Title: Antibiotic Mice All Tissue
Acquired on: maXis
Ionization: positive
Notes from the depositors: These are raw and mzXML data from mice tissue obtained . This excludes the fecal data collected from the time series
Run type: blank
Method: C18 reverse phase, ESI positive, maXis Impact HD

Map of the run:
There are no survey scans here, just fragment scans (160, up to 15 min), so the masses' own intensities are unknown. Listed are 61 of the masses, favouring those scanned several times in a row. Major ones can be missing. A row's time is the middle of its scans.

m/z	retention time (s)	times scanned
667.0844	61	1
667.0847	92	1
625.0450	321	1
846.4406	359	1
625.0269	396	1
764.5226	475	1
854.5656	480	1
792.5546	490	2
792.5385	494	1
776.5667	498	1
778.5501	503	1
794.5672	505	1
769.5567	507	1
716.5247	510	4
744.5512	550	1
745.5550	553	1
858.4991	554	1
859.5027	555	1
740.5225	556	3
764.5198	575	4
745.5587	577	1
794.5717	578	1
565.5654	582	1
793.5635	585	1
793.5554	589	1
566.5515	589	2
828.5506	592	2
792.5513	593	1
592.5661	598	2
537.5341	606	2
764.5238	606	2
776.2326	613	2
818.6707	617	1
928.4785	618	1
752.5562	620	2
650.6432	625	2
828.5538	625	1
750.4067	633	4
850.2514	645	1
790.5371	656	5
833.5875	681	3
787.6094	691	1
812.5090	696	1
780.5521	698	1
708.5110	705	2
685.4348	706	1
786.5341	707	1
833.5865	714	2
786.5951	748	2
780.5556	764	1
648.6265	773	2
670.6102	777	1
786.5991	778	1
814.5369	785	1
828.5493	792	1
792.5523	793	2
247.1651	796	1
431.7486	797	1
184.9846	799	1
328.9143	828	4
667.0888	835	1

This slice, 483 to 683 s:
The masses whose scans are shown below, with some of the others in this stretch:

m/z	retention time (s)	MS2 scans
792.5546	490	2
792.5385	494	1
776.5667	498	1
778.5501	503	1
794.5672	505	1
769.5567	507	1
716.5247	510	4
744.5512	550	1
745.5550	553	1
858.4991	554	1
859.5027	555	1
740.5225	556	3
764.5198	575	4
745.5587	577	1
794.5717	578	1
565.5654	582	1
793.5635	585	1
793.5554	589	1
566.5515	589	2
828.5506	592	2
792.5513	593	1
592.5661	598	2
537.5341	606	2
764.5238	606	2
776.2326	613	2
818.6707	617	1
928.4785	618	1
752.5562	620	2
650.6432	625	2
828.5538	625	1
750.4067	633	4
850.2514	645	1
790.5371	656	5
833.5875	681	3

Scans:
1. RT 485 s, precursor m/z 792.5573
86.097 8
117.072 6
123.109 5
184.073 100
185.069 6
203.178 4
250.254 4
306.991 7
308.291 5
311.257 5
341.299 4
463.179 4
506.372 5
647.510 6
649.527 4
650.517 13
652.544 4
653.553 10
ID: Tentatively the lipid PE 40:6 (C45H78NO8P, [M+H]+). A better scan would help confirm this.
Fragment ions: 653.553 C43H73O4+; 506.372 C30H53NO3P+; 311.257 C19H35O3+; 250.254 C17H32N+; 203.178 C15H23+; 86.097 C5H12N+

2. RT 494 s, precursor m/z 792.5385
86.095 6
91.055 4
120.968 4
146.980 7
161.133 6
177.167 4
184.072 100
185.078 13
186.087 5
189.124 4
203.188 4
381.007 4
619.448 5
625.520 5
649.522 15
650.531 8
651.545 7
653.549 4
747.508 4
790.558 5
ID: Low-mass fragments fit 161.133 C12H17+, 86.095 C5H12N+.

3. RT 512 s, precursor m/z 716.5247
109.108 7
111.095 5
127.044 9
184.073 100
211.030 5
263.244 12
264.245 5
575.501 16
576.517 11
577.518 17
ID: Ion formula probably C39H75NO8P+. A better scan would help confirm this.
Fragment ions: 577.518 C37H69O4+; 575.501 C37H67O4+

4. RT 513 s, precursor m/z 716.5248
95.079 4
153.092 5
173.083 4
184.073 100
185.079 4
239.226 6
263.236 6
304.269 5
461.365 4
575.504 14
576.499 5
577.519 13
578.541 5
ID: Composition C39H75NO8P+; not identified further. A better scan would help confirm this.
Fragment ions: 577.519 C37H69O4+; 576.499 C36H66NO4+; 575.504 C37H67O4+; 461.365 C29H49O4+; 263.236 C18H31O+; 153.092 C9H13O2+

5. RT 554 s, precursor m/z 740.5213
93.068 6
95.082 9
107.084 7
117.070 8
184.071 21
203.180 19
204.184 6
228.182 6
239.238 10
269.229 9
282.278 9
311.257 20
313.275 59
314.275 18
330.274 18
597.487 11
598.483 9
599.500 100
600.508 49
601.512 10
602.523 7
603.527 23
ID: Composition C41H75NO8P+; not identified further. Class: Glycerophospholipids.
Fragment ions: 600.508 C35H71NO4P+; 599.500 C39H67O4+; 311.257 C19H35O3+; 282.278 C18H36NO+; 239.238 C16H31O+; 203.180 C15H23+; 117.070 C9H9+

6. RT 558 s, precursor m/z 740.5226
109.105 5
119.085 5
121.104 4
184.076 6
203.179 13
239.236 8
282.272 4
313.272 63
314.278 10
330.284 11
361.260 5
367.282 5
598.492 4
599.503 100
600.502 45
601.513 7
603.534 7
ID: Composition C41H75NO8P+; not identified further.
Fragment ions: 603.534 C39H71O4+; 599.503 C39H67O4+; 598.492 C35H69NO4P+; 367.282 C22H39O4+; 313.272 C19H37O3+; 239.236 C16H31O+; 203.179 C15H23+; 119.085 C9H11+

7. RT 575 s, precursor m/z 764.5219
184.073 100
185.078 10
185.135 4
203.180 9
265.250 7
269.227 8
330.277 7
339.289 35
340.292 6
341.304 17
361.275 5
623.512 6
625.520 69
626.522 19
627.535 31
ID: Ion formula probably C43H75NO8P+.
Fragment ions: 627.535 C41H71O4+; 625.520 C41H69O4+; 623.512 C38H72O4P+; 341.304 C21H41O3+; 339.289 C21H39O3+; 330.277 C22H36NO+; 269.227 C20H29+; 265.250 C18H33O+; 203.180 C15H23+

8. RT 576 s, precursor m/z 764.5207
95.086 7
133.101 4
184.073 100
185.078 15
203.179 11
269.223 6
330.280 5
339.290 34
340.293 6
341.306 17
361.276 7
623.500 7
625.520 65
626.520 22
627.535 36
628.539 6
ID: Ion formula probably C43H75NO8P+.
Fragment ions: 627.535 C41H71O4+; 625.520 C41H69O4+; 341.306 C21H41O3+; 339.290 C21H39O3+; 330.280 C22H36NO+; 203.179 C15H23+; 133.101 C10H13+; 95.086 C7H11+

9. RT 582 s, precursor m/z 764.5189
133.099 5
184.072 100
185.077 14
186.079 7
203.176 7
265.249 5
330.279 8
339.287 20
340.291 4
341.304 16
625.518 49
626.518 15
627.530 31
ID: Ion formula probably C43H75NO8P+. Class: Glycerophospholipids.
Fragment ions: 627.530 C41H71O4+; 625.518 C41H69O4+; 341.304 C21H41O3+; 339.287 C21H39O3+; 330.279 C22H36NO+

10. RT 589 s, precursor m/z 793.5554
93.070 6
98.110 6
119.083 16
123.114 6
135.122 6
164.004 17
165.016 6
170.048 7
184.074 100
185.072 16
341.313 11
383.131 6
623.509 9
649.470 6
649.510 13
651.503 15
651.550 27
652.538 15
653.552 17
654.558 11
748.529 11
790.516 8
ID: Ion formula probably C45H79NO8P+. What was isolated is the M+1 isotope of that ion.

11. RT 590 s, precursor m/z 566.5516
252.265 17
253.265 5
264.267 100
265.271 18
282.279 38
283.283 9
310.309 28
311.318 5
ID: Level 3: Cer 18:1;O2/18:0 | C36H71NO3 | [M+H]+. Double-bond positions are not determined.
Fragment ions: 310.309 C20H40NO+; 282.279 C18H36NO+; 264.267 C18H34N+

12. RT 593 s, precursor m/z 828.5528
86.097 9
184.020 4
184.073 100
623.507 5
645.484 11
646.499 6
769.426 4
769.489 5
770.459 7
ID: phosphatidylcholine; PC 40:9; C48H78NO8P; [M+H]+. Only the total of carbons and double bonds is known.
Fragment ions: 86.097 C5H12N+

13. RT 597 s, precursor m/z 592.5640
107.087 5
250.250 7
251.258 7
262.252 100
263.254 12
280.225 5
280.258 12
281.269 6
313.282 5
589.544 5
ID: Tentatively the lipid Cer 38:2;O2 (C38H73NO3, [M+H]+).
Fragment ions: 280.225 C17H30NO2+; 262.252 C18H32N+

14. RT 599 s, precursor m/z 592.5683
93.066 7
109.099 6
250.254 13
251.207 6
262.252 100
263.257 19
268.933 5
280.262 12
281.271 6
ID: Tentatively the lipid Cer 38:2;O2 (C38H73NO3, [M+H]+).
Fragment ions: 280.262 C18H34NO+; 262.252 C18H32N+; 250.254 C17H32N+

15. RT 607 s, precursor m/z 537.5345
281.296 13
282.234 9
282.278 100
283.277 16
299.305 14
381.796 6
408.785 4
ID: Tentatively N-[2-(hexadecanoylamino)ethyl]hexadecanamide, CCCCCCCCCCCCCCCC(=O)NCCNC(=O)CCCCCCCCCCCCCCC or a related isomer (C34H68N2O2, [M+H]+). Class: Fatty Acyls.
Fragment ions: 299.305 C18H39N2O+; 282.278 C18H36NO+; 281.296 C18H37N2+

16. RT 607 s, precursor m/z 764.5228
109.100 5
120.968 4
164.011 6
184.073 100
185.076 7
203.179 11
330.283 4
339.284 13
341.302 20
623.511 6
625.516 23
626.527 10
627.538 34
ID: Ion formula probably C43H75NO8P+. Class: Glycerophospholipids.
Fragment ions: 625.516 C41H69O4+; 341.302 C21H41O3+; 203.179 C15H23+; 164.011 C4H7NO4P+; 120.968 C2H2O4P+; 109.100 C8H13+

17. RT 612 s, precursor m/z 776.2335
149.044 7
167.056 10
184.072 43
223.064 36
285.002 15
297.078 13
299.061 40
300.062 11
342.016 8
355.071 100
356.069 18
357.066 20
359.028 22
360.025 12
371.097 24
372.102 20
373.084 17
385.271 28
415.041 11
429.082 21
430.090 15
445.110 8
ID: Likely siloxane background ion.

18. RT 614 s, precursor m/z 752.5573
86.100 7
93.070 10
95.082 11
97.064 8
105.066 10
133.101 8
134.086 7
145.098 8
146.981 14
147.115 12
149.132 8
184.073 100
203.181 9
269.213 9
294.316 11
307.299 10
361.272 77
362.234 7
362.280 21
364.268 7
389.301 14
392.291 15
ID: Likely formula C43H78NO7P ([M+H]+, ion C43H79NO7P+).
Fragment ions: 389.301 C25H41O3+; 362.280 C19H41NO3P+; 362.234 C21H32NO4+; 361.272 C23H37O3+; 307.299 C21H39O+; 294.316 C20H40N+; 149.132 C11H17+; 147.115 C11H15+; 133.101 C10H13+; 97.064 C6H9O+; 93.070 C7H9+

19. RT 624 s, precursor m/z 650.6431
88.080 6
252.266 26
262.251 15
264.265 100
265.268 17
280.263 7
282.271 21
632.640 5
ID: Composition C42H84NO3+; not identified further. A better scan would help confirm this. Some main peaks are unassigned, so the spectrum may be mixed.

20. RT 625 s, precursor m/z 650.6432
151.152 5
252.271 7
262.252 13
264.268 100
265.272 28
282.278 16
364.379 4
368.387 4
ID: Fragments are those of a ceramide. Mass fits Cer 18:1;O2/24:0, C42H83NO3, as [M+H]+.
Fragment ions: 368.387 C24H50NO+; 282.278 C18H36NO+; 264.268 C18H34N+; 262.252 C18H32N+

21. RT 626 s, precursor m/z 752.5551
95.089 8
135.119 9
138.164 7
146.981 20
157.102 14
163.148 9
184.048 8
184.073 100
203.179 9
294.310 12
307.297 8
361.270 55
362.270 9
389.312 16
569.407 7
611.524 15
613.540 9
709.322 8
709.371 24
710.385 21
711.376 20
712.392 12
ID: Ion formula probably C43H79NO7P+.

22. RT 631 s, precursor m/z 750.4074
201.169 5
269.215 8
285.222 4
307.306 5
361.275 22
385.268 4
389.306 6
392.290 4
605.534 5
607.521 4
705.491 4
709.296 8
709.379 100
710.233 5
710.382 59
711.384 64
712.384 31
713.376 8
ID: Ranked ion formulas (unconfirmed): C39H60NO13+, score 0.19.

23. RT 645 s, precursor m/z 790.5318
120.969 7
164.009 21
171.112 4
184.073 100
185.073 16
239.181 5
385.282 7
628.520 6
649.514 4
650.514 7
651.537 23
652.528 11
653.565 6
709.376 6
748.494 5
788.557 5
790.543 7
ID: Ion formula probably C45H77NO8P+.
Fragment ions: 790.543 precursor; 748.494 C42H71NO8P+ (C3H6 lost); 651.537 C43H71O4+; 239.181 C18H23+; 120.969 C2H2O4P+

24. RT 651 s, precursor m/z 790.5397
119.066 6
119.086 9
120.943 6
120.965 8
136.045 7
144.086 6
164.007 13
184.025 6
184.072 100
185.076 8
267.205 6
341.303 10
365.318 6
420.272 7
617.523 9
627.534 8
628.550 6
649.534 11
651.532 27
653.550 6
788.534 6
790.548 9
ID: Ion formula probably C45H77NO8P+.
Fragment ions: 653.550 C43H73O4+; 651.532 C43H71O4+; 627.534 C41H71O4+; 420.272 C24H38NO5+; 341.303 C21H41O3+; 184.025 C7H6NO5+; 119.086 C9H11+

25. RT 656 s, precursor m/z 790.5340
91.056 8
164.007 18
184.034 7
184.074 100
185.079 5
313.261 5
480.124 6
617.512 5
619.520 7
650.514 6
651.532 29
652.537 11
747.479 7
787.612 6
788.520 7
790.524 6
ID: Composition C45H77NO8P+; not identified further. A better scan would help confirm this.
Fragment ions: 651.532 C43H71O4+; 619.520 C39H72O3P+; 617.512 C39H69O5+

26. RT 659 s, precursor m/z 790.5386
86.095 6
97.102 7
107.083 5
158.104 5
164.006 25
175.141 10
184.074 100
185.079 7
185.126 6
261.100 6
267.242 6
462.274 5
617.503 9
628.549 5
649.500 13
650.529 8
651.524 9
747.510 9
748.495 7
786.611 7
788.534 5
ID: Composition C45H77NO8P+; not identified further.
Fragment ions: 748.495 C42H71NO8P+ (C3H6 lost); 650.529 C39H73NO4P+; 617.503 C39H70O3P+; 462.274 C26H41NO4P+; 97.102 C7H13+; 86.095 C5H12N+

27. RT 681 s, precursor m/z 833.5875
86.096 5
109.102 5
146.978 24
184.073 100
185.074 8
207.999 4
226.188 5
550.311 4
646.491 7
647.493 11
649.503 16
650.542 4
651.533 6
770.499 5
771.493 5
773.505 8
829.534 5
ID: Low-mass fragments fit 109.102 C8H13+, 86.096 C5H12N+.

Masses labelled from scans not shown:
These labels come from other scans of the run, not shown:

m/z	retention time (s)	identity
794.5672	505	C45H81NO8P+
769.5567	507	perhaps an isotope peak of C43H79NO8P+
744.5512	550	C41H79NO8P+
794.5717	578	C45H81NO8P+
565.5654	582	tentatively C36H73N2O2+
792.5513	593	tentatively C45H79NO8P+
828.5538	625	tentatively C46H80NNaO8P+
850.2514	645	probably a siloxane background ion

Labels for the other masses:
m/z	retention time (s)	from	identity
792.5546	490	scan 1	tentatively PE 40:6, C45H78NO8P [M+H]+
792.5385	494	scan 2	unlabelled
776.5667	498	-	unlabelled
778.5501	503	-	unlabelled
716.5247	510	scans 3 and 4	tentatively C39H75NO8P+
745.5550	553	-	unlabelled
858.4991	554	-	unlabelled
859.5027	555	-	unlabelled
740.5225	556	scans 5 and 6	C41H75NO8P+
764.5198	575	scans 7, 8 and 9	tentatively C43H75NO8P+
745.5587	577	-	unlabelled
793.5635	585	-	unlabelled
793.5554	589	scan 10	perhaps an isotope peak of C45H79NO8P+
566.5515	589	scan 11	Cer 18:1;O2/18:0, C36H71NO3 [M+H]+
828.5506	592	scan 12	PC 40:9, C48H78NO8P [M+H]+
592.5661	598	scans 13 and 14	tentatively Cer 38:2;O2, C38H73NO3 [M+H]+
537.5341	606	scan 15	tentatively N-[2-(hexadecanoylamino)ethyl]hexadecanamide or an isomer, C34H68N2O2 [M+H]+, usually a lab contaminant
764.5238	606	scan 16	tentatively C43H75NO8P+
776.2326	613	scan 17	probably a siloxane background ion
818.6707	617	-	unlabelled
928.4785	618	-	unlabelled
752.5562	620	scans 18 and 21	probably C43H78NO7P [M+H]+
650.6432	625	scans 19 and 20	Cer 18:1;O2/24:0, C42H83NO3 [M+H]+
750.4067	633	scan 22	unlabelled
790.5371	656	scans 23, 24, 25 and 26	tentatively C45H77NO8P+
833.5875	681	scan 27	unlabelled